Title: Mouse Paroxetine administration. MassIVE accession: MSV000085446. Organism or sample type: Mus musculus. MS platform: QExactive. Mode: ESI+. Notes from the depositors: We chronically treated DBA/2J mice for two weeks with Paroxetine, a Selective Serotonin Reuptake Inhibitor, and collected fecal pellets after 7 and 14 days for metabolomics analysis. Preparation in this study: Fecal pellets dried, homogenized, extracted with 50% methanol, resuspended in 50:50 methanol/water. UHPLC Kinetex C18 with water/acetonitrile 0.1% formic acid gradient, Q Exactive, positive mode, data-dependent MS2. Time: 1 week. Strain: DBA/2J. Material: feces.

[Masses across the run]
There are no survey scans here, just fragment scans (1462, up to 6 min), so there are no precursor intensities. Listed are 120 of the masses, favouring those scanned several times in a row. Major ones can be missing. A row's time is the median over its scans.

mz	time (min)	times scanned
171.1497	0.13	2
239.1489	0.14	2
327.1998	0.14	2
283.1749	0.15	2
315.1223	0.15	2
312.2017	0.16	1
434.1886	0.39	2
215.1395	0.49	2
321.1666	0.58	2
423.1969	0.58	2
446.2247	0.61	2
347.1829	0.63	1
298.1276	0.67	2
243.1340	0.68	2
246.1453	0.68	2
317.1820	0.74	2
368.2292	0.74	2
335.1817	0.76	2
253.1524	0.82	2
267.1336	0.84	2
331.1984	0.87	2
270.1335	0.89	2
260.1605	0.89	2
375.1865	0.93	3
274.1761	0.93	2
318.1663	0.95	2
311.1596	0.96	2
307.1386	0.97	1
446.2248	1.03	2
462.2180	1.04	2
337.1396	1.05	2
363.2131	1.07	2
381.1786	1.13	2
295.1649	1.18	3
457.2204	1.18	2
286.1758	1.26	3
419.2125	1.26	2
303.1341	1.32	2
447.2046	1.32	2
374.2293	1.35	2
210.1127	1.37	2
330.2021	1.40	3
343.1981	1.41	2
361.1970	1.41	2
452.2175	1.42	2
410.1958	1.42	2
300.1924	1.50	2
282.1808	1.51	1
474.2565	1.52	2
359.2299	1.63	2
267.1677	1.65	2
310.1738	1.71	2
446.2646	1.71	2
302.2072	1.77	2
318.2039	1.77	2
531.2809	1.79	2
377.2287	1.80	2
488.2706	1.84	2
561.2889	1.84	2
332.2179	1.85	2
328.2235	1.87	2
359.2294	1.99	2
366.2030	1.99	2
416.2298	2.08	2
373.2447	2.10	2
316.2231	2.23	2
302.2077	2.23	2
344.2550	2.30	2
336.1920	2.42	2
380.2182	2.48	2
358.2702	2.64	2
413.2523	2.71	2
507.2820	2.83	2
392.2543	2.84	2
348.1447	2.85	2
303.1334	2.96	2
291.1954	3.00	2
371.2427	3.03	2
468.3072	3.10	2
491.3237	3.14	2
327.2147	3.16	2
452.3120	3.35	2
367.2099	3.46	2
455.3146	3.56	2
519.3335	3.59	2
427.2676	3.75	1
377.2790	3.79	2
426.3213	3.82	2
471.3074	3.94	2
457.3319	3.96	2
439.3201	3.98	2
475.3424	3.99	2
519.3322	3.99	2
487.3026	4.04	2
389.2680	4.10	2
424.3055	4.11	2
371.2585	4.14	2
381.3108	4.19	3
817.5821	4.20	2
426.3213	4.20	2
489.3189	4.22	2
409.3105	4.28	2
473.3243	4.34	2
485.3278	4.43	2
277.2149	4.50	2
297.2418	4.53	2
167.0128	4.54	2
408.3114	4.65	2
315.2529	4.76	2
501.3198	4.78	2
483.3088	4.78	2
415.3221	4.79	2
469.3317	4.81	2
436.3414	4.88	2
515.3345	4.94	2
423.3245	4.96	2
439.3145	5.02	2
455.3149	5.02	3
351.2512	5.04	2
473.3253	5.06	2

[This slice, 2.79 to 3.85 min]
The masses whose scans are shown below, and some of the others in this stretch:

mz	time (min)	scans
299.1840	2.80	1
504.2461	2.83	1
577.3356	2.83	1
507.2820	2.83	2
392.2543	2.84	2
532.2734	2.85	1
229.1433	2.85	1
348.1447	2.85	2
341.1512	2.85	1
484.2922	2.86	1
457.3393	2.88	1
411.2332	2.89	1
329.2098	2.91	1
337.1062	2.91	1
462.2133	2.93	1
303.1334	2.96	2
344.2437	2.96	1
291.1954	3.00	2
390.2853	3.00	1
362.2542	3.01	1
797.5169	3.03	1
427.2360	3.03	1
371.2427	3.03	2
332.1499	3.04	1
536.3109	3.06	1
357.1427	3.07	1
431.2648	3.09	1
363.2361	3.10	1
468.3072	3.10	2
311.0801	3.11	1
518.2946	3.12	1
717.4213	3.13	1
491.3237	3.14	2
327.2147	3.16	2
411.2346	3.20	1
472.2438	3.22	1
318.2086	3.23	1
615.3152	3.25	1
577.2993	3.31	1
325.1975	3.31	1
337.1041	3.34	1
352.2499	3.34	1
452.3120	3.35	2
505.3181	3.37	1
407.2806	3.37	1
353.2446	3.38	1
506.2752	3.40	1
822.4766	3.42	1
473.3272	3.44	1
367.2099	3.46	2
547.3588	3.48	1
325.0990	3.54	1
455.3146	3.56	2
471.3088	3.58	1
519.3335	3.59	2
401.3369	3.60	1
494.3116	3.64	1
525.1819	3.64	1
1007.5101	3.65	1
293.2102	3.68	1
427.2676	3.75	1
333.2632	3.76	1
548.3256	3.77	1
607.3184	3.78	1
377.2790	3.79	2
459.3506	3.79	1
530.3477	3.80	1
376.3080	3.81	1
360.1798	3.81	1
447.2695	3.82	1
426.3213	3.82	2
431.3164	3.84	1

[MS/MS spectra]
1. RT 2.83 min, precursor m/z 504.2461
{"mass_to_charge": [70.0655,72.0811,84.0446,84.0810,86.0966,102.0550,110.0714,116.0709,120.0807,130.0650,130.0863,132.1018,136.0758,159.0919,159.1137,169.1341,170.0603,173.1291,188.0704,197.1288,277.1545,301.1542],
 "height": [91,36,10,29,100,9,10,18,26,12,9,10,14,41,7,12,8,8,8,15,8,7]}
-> C24H34N5O7+; most likely C24H33N5O7 as [M+H]+. No structure assigned. Confidence 0.76.
Peak assignments:
- 70.0655 = C4H8N+
- 72.0811 = C4H10N+
- 84.0446 = C4H6NO+
- 84.0810 = C5H10N+
- 86.0966 = C5H12N+
- 102.0550 = C4H8NO2+
- 110.0714 = C5H8N3+
- 116.0709 = C5H10NO2+
- 130.0650 = C9H8N+
- 130.0863 = C6H12NO2+
- 132.1018 = C6H14NO2+
- 136.0758 = C8H10NO+
- 159.0919 = C10H11N2+
- 159.1137 = C7H15N2O2+
- 169.1341 = C9H17N2O+
- 170.0603 = C11H8NO+
- 173.1291 = C8H17N2O2+
- 188.0704 = C11H10NO2+
- 197.1288 = C10H17N2O2+
- 277.1545 = C15H21N2O3+
- 301.1542 = C17H21N2O3+

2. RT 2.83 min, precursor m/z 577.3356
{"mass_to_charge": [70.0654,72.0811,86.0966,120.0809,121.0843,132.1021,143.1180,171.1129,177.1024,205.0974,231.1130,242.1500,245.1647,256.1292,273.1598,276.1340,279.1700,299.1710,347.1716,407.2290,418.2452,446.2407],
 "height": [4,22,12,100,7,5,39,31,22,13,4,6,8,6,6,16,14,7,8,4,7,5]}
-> C28H45N6O7+; most likely C28H44N6O7 as [M+H]+. No structure assigned. Confidence 0.88.
Peak assignments:
- 70.0654 = C4H8N+
- 72.0811 = C4H10N+
- 86.0966 = C5H12N+
- 132.1021 = C6H14NO2+
- 143.1180 = C7H15N2O+
- 171.1129 = C8H15N2O2+
- 177.1024 = C10H13N2O+
- 205.0974 = C11H13N2O2+
- 231.1130 = C13H15N2O2+
- 242.1500 = C11H20N3O3+
- 245.1647 = C15H21N2O+
- 256.1292 = C11H18N3O4+
- 273.1598 = C16H21N2O2+
- 276.1340 = C14H18N3O3+
- 279.1700 = C15H23N2O3+
- 299.1710 = C13H23N4O4+
- 347.1716 = C17H23N4O4+
- 407.2290 = C20H31N4O5+
- 418.2452 = C21H32N5O4+
- 446.2407 = C22H32N5O5+

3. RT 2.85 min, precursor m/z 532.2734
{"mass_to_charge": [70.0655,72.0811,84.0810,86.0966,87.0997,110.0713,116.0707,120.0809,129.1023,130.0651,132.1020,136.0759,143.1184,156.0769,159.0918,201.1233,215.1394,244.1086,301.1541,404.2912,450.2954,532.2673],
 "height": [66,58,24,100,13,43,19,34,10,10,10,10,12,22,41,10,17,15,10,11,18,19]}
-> C26H38N5O7+; most likely C26H37N5O7 as [M+H]+. No structure assigned. Confidence 0.75.
Peak assignments:
- 70.0655 = C4H8N+
- 72.0811 = C4H10N+
- 84.0810 = C5H10N+
- 86.0966 = C5H12N+
- 110.0713 = C5H8N3+
- 116.0707 = C5H10NO2+
- 129.1023 = C6H13N2O+
- 130.0651 = C9H8N+
- 132.1020 = C6H14NO2+
- 136.0759 = C8H10NO+
- 143.1184 = C7H15N2O+
- 156.0769 = C6H10N3O2+
- 159.0918 = C10H11N2+
- 201.1233 = C9H17N2O3+
- 215.1394 = C10H19N2O3+
- 244.1086 = C13H14N3O2+
- 301.1541 = C17H21N2O3+
- 404.2912 = C23H38N3O3+
Chance of each structure for C26H37N5O7 [M+H]+:
- CC(C)CC(NC(=O)C(NC(=O)C(N)Cc1c[nH]c2ccccc12)C(C)C)C(=O)NC(CC(=O)O)C(=O)O (in silico), p=0.08
- CCC(C)C(NC(=O)C(NC(=O)C(N)Cc1c[nH]c2ccccc12)C(C)C)C(=O)NC(CC(=O)O)C(=O)O (in silico), p=0.03
- something else, p=0.89

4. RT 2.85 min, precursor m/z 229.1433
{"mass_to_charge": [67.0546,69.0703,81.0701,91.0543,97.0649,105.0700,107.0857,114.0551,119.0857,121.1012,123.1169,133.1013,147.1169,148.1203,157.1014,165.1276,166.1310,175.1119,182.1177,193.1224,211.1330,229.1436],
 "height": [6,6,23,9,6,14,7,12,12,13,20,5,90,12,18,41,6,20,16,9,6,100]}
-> Likely the lipid FA 12:2;O2 (C12H20O4, [M+H]+). Confidence 0.77.
Peak assignments:
- 67.0546 = C5H7+
- 69.0703 = C5H9+
- 81.0701 = C6H9+
- 91.0543 = C7H7+
- 97.0649 = C6H9O+
- 105.0700 = C8H9+
- 107.0857 = C8H11+
- 119.0857 = C9H11+
- 121.1012 = C9H13+
- 123.1169 = C9H15+
- 133.1013 = C10H13+
- 147.1169 = C11H15+
- 157.1014 = C12H13+
- 165.1276 = C11H17O+ loss of CH2O2 + H2O
- 175.1119 = C12H15O+ loss of 3 H2O
- 193.1224 = C12H17O2+ loss of 2 H2O
- 211.1330 = C12H19O3+ loss of H2O
- 229.1436 = C12H21O4+ precursor

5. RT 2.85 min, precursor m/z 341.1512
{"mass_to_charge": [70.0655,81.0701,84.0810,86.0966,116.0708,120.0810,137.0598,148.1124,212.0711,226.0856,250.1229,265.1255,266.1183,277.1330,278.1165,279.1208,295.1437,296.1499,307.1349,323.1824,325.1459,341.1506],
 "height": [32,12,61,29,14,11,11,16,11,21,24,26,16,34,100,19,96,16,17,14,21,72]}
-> Neutral losses: C2H5NO2 to 266.1183. Fragments with one fitting formula: 148.1124 C10H14N+, 116.0708 C5H10NO2+, 86.0966 C5H12N+, 84.0810 C5H10N+, 81.0701 C6H9+, 70.0655 C4H8N+. Formula candidates: C19H21N2O4+, score 0.31.

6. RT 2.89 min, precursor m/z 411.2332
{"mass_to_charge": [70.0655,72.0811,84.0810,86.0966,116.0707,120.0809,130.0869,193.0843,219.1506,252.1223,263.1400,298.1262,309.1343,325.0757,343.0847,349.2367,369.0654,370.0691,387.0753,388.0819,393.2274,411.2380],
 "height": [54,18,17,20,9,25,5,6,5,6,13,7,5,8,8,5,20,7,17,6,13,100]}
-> Fragments with one fitting formula: 130.0869 C6H12NO2+, 116.0707 C5H10NO2+, 86.0966 C5H12N+, 84.0810 C5H10N+, 72.0811 C4H10N+, 70.0655 C4H8N+. Formula candidates: C17H35N2O9+, score 0.09.

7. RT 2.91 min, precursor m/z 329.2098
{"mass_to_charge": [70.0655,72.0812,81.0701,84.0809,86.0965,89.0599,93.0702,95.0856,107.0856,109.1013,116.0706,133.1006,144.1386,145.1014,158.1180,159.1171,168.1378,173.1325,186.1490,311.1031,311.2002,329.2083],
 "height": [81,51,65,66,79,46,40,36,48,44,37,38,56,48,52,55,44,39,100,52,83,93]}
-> Neutral losses: H2O to 311.2002. Fragments with one fitting formula: 173.1325 C13H17+, 159.1171 C12H15+, 145.1014 C11H13+, 133.1006 C10H13+, 116.0706 C5H10NO2+, 109.1013 C8H13+, 107.0856 C8H11+, 95.0856 C7H11+, 93.0702 C7H9+, 89.0599 C4H9O2+, 86.0965 C5H12N+, 84.0809 C5H10N+, 81.0701 C6H9+, 72.0812 C4H10N+, 70.0655 C4H8N+.

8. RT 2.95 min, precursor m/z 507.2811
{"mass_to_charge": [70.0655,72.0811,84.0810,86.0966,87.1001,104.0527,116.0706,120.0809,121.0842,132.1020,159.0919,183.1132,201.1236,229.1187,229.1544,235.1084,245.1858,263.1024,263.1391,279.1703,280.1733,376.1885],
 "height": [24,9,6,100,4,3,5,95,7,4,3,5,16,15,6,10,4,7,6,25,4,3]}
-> C25H39N4O7+; most likely C25H38N4O7 as [M+H]+. No structure assigned. Confidence 0.97. Class: Polypeptides.
Peak assignments:
- 70.0655 = C4H8N+
- 72.0811 = C4H10N+
- 84.0810 = C5H10N+
- 86.0966 = C5H12N+
- 116.0706 = C5H10NO2+
- 183.1132 = C9H15N2O2+
- 201.1236 = C9H17N2O3+
- 229.1187 = C10H17N2O4+
- 229.1544 = C11H21N2O3+
- 235.1084 = C12H15N2O3+
- 245.1858 = C12H25N2O3+
- 263.1024 = C13H15N2O4+
- 263.1391 = C14H19N2O3+
- 279.1703 = C15H23N2O3+

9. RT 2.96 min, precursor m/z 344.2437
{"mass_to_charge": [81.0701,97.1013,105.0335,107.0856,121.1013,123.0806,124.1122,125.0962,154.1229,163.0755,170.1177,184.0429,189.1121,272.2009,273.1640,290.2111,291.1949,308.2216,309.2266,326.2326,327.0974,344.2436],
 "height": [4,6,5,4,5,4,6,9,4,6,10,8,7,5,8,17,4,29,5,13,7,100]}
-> The ion is C18H34NO5+. Confidence 0.99.
Peak assignments:
- 81.0701 = C6H9+
- 97.1013 = C7H13+
- 105.0335 = C7H5O+
- 107.0856 = C8H11+
- 121.1013 = C9H13+
- 123.0806 = C8H11O+
- 124.1122 = C8H14N+
- 125.0962 = C8H13O+
- 154.1229 = C9H16NO+
- 163.0755 = C10H11O2+
- 170.1177 = C9H16NO2+
- 189.1121 = C9H17O4+
- 272.2009 = C18H26NO+
- 290.2111 = C18H28NO2+ loss of 3 H2O
- 291.1949 = C18H27O3+ loss of 2 H2O + NH3
- 308.2216 = C18H30NO3+ loss of 2 H2O
- 326.2326 = C18H32NO4+ loss of H2O
- 344.2436 = C18H34NO5+ precursor

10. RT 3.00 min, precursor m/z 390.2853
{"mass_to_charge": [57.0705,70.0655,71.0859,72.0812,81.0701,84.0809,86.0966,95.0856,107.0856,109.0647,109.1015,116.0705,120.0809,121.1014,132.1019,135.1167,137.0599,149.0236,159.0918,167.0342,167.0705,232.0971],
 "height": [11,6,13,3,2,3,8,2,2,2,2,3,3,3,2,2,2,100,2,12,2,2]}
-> The ion is C20H40NO6+. Another ion of the same compound would help confirm this. Confidence 0.91.
Peak assignments:
- 57.0705 = C4H9+
- 70.0655 = C4H8N+
- 71.0859 = C5H11+
- 86.0966 = C5H12N+
- 149.0236 = C8H5O3+
- 167.0342 = C8H7O4+

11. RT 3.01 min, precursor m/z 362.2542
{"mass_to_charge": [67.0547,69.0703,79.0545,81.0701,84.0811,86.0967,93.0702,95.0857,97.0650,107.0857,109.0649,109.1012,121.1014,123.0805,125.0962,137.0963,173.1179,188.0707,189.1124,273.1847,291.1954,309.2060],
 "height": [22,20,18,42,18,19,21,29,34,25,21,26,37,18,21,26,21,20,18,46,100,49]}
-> C18H36NO6+; most likely C18H32O6 as [M+NH4]+. No structure assigned. Confidence 0.95.
Peak assignments:
- 67.0547 = C5H7+
- 69.0703 = C5H9+
- 79.0545 = C6H7+
- 81.0701 = C6H9+
- 93.0702 = C7H9+
- 95.0857 = C7H11+
- 97.0650 = C6H9O+
- 107.0857 = C8H11+
- 109.0649 = C7H9O+
- 109.1012 = C8H13+
- 121.1014 = C9H13+
- 123.0805 = C8H11O+
- 125.0962 = C8H13O+
- 137.0963 = C9H13O+
- 173.1179 = C9H17O3+
- 189.1124 = C9H17O4+
- 273.1847 = C18H25O2+
- 291.1954 = C18H27O3+
- 309.2060 = C18H29O4+ loss of 2 H2O + NH3
Chance of each structure for C18H32O6 [M+NH4]+:
- delta14-10-PhytoF, CCC(O)C=CC1OC(C(O)CCCCCCCC(=O)O)CC1O, p=0.13
- delta14-9-PhytoF, CCC(O)C=CC(O)C1CC(O)C(CCCCCCCC(=O)O)O1, p=0.09
- delta10-13-PhytoF, CCC1OC(C(O)C=CC(O)CCCCCCCC(=O)O)CC1O, p=0.04
- FA 18:2+4O, CCC(O)C1CC(O)C(C=CC(O)CCCCCCCC(=O)O)O1, p=0.04
- something else, p=0.70

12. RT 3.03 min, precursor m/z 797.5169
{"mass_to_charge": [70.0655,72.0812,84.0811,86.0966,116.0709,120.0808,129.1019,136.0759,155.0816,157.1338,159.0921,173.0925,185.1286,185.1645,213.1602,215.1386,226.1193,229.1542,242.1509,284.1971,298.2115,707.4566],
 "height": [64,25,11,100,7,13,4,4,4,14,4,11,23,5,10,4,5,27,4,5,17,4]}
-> C38H69N8O10+; most likely C38H68N8O10 as [M+H]+. No structure assigned. Confidence 0.90.
Peak assignments:
- 70.0655 = C4H8N+
- 72.0812 = C4H10N+
- 84.0811 = C5H10N+
- 86.0966 = C5H12N+
- 116.0709 = C5H10NO2+
- 129.1019 = C6H13N2O+
- 136.0759 = C8H10NO+
- 157.1338 = C8H17N2O+
- 173.0925 = C7H13N2O3+
- 185.1286 = C9H17N2O2+
- 185.1645 = C10H21N2O+
- 213.1602 = C11H21N2O2+
- 226.1193 = C10H16N3O3+
- 229.1542 = C11H21N2O3+
- 242.1509 = C11H20N3O3+
- 284.1971 = C14H26N3O3+

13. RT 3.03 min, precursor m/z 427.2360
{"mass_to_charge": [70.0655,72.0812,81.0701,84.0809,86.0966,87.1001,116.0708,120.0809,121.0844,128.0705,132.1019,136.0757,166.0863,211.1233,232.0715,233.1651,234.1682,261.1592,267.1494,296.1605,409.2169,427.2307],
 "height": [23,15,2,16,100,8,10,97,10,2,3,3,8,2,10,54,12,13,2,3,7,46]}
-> Fragments with one fitting formula: 116.0708 C5H10NO2+, 86.0966 C5H12N+, 84.0809 C5H10N+, 72.0812 C4H10N+, 70.0655 C4H8N+.

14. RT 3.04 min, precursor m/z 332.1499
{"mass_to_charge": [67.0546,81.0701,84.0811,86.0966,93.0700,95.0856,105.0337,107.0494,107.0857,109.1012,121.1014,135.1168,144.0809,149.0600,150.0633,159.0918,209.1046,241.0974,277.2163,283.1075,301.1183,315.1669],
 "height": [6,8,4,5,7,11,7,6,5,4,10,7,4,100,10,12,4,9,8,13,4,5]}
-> Ion formula probably C18H22NO5+. Confidence 0.83.
Peak assignments:
- 67.0546 = C5H7+
- 81.0701 = C6H9+
- 84.0811 = C5H10N+
- 86.0966 = C5H12N+
- 93.0700 = C7H9+
- 95.0856 = C7H11+
- 105.0337 = C7H5O+
- 107.0494 = C7H7O+
- 107.0857 = C8H11+
- 109.1012 = C8H13+
- 121.1014 = C9H13+
- 135.1168 = C10H15+
- 144.0809 = C10H10N+
- 149.0600 = C9H9O2+

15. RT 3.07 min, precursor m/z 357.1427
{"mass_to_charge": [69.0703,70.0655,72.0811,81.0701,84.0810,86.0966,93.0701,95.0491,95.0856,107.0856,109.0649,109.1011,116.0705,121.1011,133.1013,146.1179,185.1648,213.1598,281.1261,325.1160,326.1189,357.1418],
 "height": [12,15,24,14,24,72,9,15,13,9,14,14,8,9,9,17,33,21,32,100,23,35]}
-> C17H22N2NaO5+; most likely C17H22N2O5 as [M+Na]+. No structure assigned. Another ion of the same compound would help confirm this. Confidence 0.87.
Peak assignments:
- 69.0703 = C5H9+
- 70.0655 = C4H8N+
- 72.0811 = C4H10N+
- 81.0701 = C6H9+
- 84.0810 = C5H10N+
- 86.0966 = C5H12N+
- 93.0701 = C7H9+
- 95.0491 = C6H7O+
- 95.0856 = C7H11+
- 107.0856 = C8H11+
- 109.0649 = C7H9O+
- 109.1011 = C8H13+
- 116.0705 = C5H10NO2+
- 121.1011 = C9H13+
- 133.1013 = C10H13+
- 146.1179 = C7H16NO2+
- 281.1261 = C15H18N2NaO2+ loss of C2H4O3
- 325.1160 = C16H18N2NaO4+ loss of CH4O
- 357.1418 = C17H22N2NaO5+ precursor

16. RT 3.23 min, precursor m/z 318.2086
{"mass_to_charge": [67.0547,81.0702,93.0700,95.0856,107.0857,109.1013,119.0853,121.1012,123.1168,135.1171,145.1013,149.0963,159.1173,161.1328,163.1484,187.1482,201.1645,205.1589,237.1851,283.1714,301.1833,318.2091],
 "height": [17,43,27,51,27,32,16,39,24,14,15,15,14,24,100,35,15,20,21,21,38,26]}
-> C16H32NO3S+; most likely C16H28O3S as [M+NH4]+. No structure assigned. Confidence 0.81.
Peak assignments:
- 67.0547 = C5H7+
- 81.0702 = C6H9+
- 93.0700 = C7H9+
- 95.0856 = C7H11+
- 107.0857 = C8H11+
- 109.1013 = C8H13+
- 119.0853 = C9H11+
- 121.1012 = C9H13+
- 123.1168 = C9H15+
- 135.1171 = C10H15+
- 145.1013 = C11H13+
- 149.0963 = C10H13O+
- 159.1173 = C12H15+
- 161.1328 = C12H17+
- 163.1484 = C12H19+
- 187.1482 = C14H19+
- 201.1645 = C15H21+
- 205.1589 = C14H21O+
- 237.1851 = C15H25O2+
- 283.1714 = C16H27O2S+ loss of H2O + NH3
- 301.1833 = C16H29O3S+ loss of NH3
- 318.2091 = C16H32NO3S+ precursor

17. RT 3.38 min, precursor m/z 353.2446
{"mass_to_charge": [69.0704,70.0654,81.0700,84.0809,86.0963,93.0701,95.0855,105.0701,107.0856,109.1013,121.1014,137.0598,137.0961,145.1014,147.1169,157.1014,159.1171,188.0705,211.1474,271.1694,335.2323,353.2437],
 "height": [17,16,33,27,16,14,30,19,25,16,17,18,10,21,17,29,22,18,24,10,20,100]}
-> Formula candidates: C19H33N2O4+, score 0.86. The first would be C19H32N2O4 as [M+H]+. Under C19H33N2O4+: assigned product ions: 335.2323 C19H31N2O3+, 271.1694 C18H23O2+, 211.1474 C16H19+, 188.0705 C11H10NO2+, 159.1171 C12H15+, 157.1014 C12H13+, 147.1169 C11H15+, 145.1014 C11H13+, 137.0961 C9H13O+, 137.0598 C8H9O2+, 121.1014 C9H13+, 109.1013 C8H13+, 107.0856 C8H11+, 105.0701 C8H9+, 95.0855 C7H11+, 93.0701 C7H9+, 86.0963 C5H12N+, 84.0809 C5H10N+, 81.0700 C6H9+, 70.0654 C4H8N+, 69.0704 C5H9+. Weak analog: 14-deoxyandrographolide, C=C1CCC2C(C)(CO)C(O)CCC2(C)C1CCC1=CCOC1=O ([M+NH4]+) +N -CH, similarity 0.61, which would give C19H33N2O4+.

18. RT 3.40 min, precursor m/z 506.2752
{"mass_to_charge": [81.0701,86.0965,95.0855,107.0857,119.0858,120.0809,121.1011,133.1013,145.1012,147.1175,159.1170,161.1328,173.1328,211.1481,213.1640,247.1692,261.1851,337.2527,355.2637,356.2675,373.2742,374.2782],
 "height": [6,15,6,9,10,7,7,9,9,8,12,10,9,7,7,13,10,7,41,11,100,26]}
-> Fragments with one fitting formula: 173.1328 C13H17+, 161.1328 C12H17+, 159.1170 C12H15+, 147.1175 C11H15+, 145.1012 C11H13+, 133.1013 C10H13+, 121.1011 C9H13+, 119.0858 C9H11+, 107.0857 C8H11+, 95.0855 C7H11+, 86.0965 C5H12N+, 81.0701 C6H9+.

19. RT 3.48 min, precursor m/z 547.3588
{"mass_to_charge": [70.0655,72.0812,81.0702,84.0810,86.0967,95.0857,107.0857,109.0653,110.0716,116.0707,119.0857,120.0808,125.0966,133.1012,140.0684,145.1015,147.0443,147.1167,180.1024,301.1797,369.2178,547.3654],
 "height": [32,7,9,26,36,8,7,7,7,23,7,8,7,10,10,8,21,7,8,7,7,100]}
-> Fragments with one fitting formula: 147.1167 C11H15+, 145.1015 C11H13+, 133.1012 C10H13+, 125.0966 C8H13O+, 119.0857 C9H11+, 116.0707 C5H10NO2+, 109.0653 C7H9O+, 107.0857 C8H11+, 95.0857 C7H11+, 86.0967 C5H12N+, 84.0810 C5H10N+, 81.0702 C6H9+, 72.0812 C4H10N+, 70.0655 C4H8N+.

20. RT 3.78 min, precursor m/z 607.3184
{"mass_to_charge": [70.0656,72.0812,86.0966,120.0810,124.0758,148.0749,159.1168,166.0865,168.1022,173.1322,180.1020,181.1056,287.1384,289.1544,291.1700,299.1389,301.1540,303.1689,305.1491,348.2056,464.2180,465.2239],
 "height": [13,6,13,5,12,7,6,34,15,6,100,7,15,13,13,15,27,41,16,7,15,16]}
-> Fragments with one fitting formula: 173.1322 C13H17+, 159.1168 C12H15+, 86.0966 C5H12N+, 72.0812 C4H10N+, 70.0656 C4H8N+.

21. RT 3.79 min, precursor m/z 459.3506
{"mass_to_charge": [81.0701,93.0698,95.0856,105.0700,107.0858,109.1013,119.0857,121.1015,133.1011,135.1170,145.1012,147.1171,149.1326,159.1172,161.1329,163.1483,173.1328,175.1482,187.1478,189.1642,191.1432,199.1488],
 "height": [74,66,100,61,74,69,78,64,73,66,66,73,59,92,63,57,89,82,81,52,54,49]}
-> Fragments with one fitting formula: 173.1328 C13H17+, 163.1483 C12H19+, 161.1329 C12H17+, 159.1172 C12H15+, 149.1326 C11H17+, 147.1171 C11H15+, 145.1012 C11H13+, 135.1170 C10H15+, 133.1011 C10H13+, 121.1015 C9H13+, 119.0857 C9H11+, 109.1013 C8H13+, 107.0858 C8H11+, 105.0700 C8H9+, 95.0856 C7H11+, 93.0698 C7H9+, 81.0701 C6H9+.

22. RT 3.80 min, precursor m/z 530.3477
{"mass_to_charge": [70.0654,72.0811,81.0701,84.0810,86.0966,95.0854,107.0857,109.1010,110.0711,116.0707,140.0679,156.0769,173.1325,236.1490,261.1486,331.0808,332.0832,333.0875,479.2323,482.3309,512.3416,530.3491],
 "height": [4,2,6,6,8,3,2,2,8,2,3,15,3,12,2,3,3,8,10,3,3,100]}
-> The ion is C31H48NO6+. Another ion of the same compound would help confirm this. Confidence 0.93.
Peak assignments:
- 70.0654 = C4H8N+
- 72.0811 = C4H10N+
- 81.0701 = C6H9+
- 84.0810 = C5H10N+
- 86.0966 = C5H12N+
- 95.0854 = C7H11+
- 107.0857 = C8H11+
- 109.1010 = C8H13+
- 116.0707 = C5H10NO2+
- 173.1325 = C13H17+
- 236.1490 = C10H22NO5+
- 261.1486 = C16H21O3+
- 530.3491 = C31H48NO6+ precursor

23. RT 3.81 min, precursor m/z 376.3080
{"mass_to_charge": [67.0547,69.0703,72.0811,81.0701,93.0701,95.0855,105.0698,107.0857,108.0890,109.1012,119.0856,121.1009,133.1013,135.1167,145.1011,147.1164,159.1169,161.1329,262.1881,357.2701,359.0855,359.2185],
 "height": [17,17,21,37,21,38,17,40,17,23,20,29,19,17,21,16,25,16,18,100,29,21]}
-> Fragments with one fitting formula: 161.1329 C12H17+, 159.1169 C12H15+, 147.1164 C11H15+, 145.1011 C11H13+, 135.1167 C10H15+, 133.1013 C10H13+, 121.1009 C9H13+, 119.0856 C9H11+, 109.1012 C8H13+, 107.0857 C8H11+, 105.0698 C8H9+, 95.0855 C7H11+, 93.0701 C7H9+, 81.0701 C6H9+, 72.0811 C4H10N+, 69.0703 C5H9+, 67.0547 C5H7+.

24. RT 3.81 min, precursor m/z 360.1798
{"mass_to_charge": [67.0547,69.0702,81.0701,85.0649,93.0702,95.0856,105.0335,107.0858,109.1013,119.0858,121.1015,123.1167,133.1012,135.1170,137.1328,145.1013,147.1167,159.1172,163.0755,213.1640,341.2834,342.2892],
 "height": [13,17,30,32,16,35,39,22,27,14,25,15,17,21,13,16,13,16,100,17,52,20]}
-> C20H26NO5+; most likely C20H22O5 as [M+NH4]+. No structure assigned. Confidence 0.91. Class: Benzene and substituted derivatives. A better scan would help confirm this.
Peak assignments:
- 67.0547 = C5H7+
- 69.0702 = C5H9+
- 81.0701 = C6H9+
- 85.0649 = C5H9O+
- 93.0702 = C7H9+
- 95.0856 = C7H11+
- 105.0335 = C7H5O+
- 107.0858 = C8H11+
- 109.1013 = C8H13+
- 119.0858 = C9H11+
- 121.1015 = C9H13+
- 123.1167 = C9H15+
- 133.1012 = C10H13+
- 135.1170 = C10H15+
- 137.1328 = C10H17+
- 145.1013 = C11H13+
- 147.1167 = C11H15+
- 159.1172 = C12H15+
- 163.0755 = C10H11O2+
- 213.1640 = C16H21+

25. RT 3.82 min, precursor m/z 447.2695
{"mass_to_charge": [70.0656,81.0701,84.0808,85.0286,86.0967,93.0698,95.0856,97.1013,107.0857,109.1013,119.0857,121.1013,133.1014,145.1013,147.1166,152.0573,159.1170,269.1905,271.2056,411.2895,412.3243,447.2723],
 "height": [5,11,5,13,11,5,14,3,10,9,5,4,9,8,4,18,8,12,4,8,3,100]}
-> Fragments with one fitting formula: 159.1170 C12H15+, 147.1166 C11H15+, 145.1013 C11H13+, 133.1014 C10H13+, 121.1013 C9H13+, 119.0857 C9H11+, 109.1013 C8H13+, 107.0857 C8H11+, 97.1013 C7H13+, 95.0856 C7H11+, 93.0698 C7H9+, 86.0967 C5H12N+, 85.0286 C4H5O2+, 84.0808 C5H10N+, 81.0701 C6H9+, 70.0656 C4H8N+.

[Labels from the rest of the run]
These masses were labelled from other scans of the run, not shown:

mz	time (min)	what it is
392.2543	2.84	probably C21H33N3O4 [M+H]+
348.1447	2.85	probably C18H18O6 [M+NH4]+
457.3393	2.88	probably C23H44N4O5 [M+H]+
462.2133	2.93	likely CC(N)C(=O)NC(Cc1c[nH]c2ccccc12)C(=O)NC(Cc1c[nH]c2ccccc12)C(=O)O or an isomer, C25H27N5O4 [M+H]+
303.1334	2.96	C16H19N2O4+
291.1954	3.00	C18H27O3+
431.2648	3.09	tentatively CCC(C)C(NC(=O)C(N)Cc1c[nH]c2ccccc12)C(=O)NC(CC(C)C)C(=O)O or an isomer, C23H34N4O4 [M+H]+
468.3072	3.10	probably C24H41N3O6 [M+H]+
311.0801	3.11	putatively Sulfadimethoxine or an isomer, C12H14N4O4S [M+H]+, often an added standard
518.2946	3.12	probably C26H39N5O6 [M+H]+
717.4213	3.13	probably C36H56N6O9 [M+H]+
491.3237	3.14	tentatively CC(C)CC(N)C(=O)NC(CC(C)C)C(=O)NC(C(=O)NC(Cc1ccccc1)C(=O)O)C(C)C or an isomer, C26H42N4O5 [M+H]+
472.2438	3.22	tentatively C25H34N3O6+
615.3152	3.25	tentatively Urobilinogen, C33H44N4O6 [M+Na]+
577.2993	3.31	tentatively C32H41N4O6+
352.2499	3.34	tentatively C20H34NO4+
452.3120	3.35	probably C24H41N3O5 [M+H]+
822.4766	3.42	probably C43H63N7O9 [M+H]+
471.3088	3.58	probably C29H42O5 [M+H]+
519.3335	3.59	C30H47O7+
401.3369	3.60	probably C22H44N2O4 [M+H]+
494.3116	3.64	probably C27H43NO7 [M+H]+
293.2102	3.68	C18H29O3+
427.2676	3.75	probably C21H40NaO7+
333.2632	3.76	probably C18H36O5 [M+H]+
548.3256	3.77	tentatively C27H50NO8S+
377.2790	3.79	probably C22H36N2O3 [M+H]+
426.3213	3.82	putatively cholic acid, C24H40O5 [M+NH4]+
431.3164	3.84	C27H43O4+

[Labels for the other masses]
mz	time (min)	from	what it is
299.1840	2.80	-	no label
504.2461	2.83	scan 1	probably C24H33N5O7 [M+H]+
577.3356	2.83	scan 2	probably C28H44N6O7 [M+H]+
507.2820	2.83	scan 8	probably C25H38N4O7 [M+H]+
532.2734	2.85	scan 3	probably C26H37N5O7 [M+H]+
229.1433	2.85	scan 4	likely FA 12:2;O2, C12H20O4 [M+H]+
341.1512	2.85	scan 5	no label
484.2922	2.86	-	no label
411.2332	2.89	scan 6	no label
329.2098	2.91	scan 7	no label
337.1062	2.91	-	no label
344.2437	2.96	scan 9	C18H34NO5+
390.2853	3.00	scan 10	probably C20H40NO6+
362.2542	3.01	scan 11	probably C18H32O6 [M+NH4]+
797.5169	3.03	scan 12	probably C38H68N8O10 [M+H]+
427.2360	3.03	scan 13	no label
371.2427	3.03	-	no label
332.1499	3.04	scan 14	tentatively C18H22NO5+
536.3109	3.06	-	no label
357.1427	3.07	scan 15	probably C17H22N2O5 [M+Na]+
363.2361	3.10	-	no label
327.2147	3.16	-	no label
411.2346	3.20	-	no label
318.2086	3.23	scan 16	probably C16H28O3S [M+NH4]+
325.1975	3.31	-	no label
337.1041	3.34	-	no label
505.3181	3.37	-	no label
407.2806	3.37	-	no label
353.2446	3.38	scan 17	no label
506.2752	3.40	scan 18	no label
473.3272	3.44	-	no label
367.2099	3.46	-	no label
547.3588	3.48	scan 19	no label
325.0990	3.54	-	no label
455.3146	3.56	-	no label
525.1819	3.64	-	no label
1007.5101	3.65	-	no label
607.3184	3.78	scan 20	no label
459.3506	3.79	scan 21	no label
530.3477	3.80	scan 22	probably C31H48NO6+
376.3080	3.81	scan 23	no label
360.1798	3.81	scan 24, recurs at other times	probably C20H22O5 [M+NH4]+ (perhaps background, or a peak's tail)
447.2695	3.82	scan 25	no label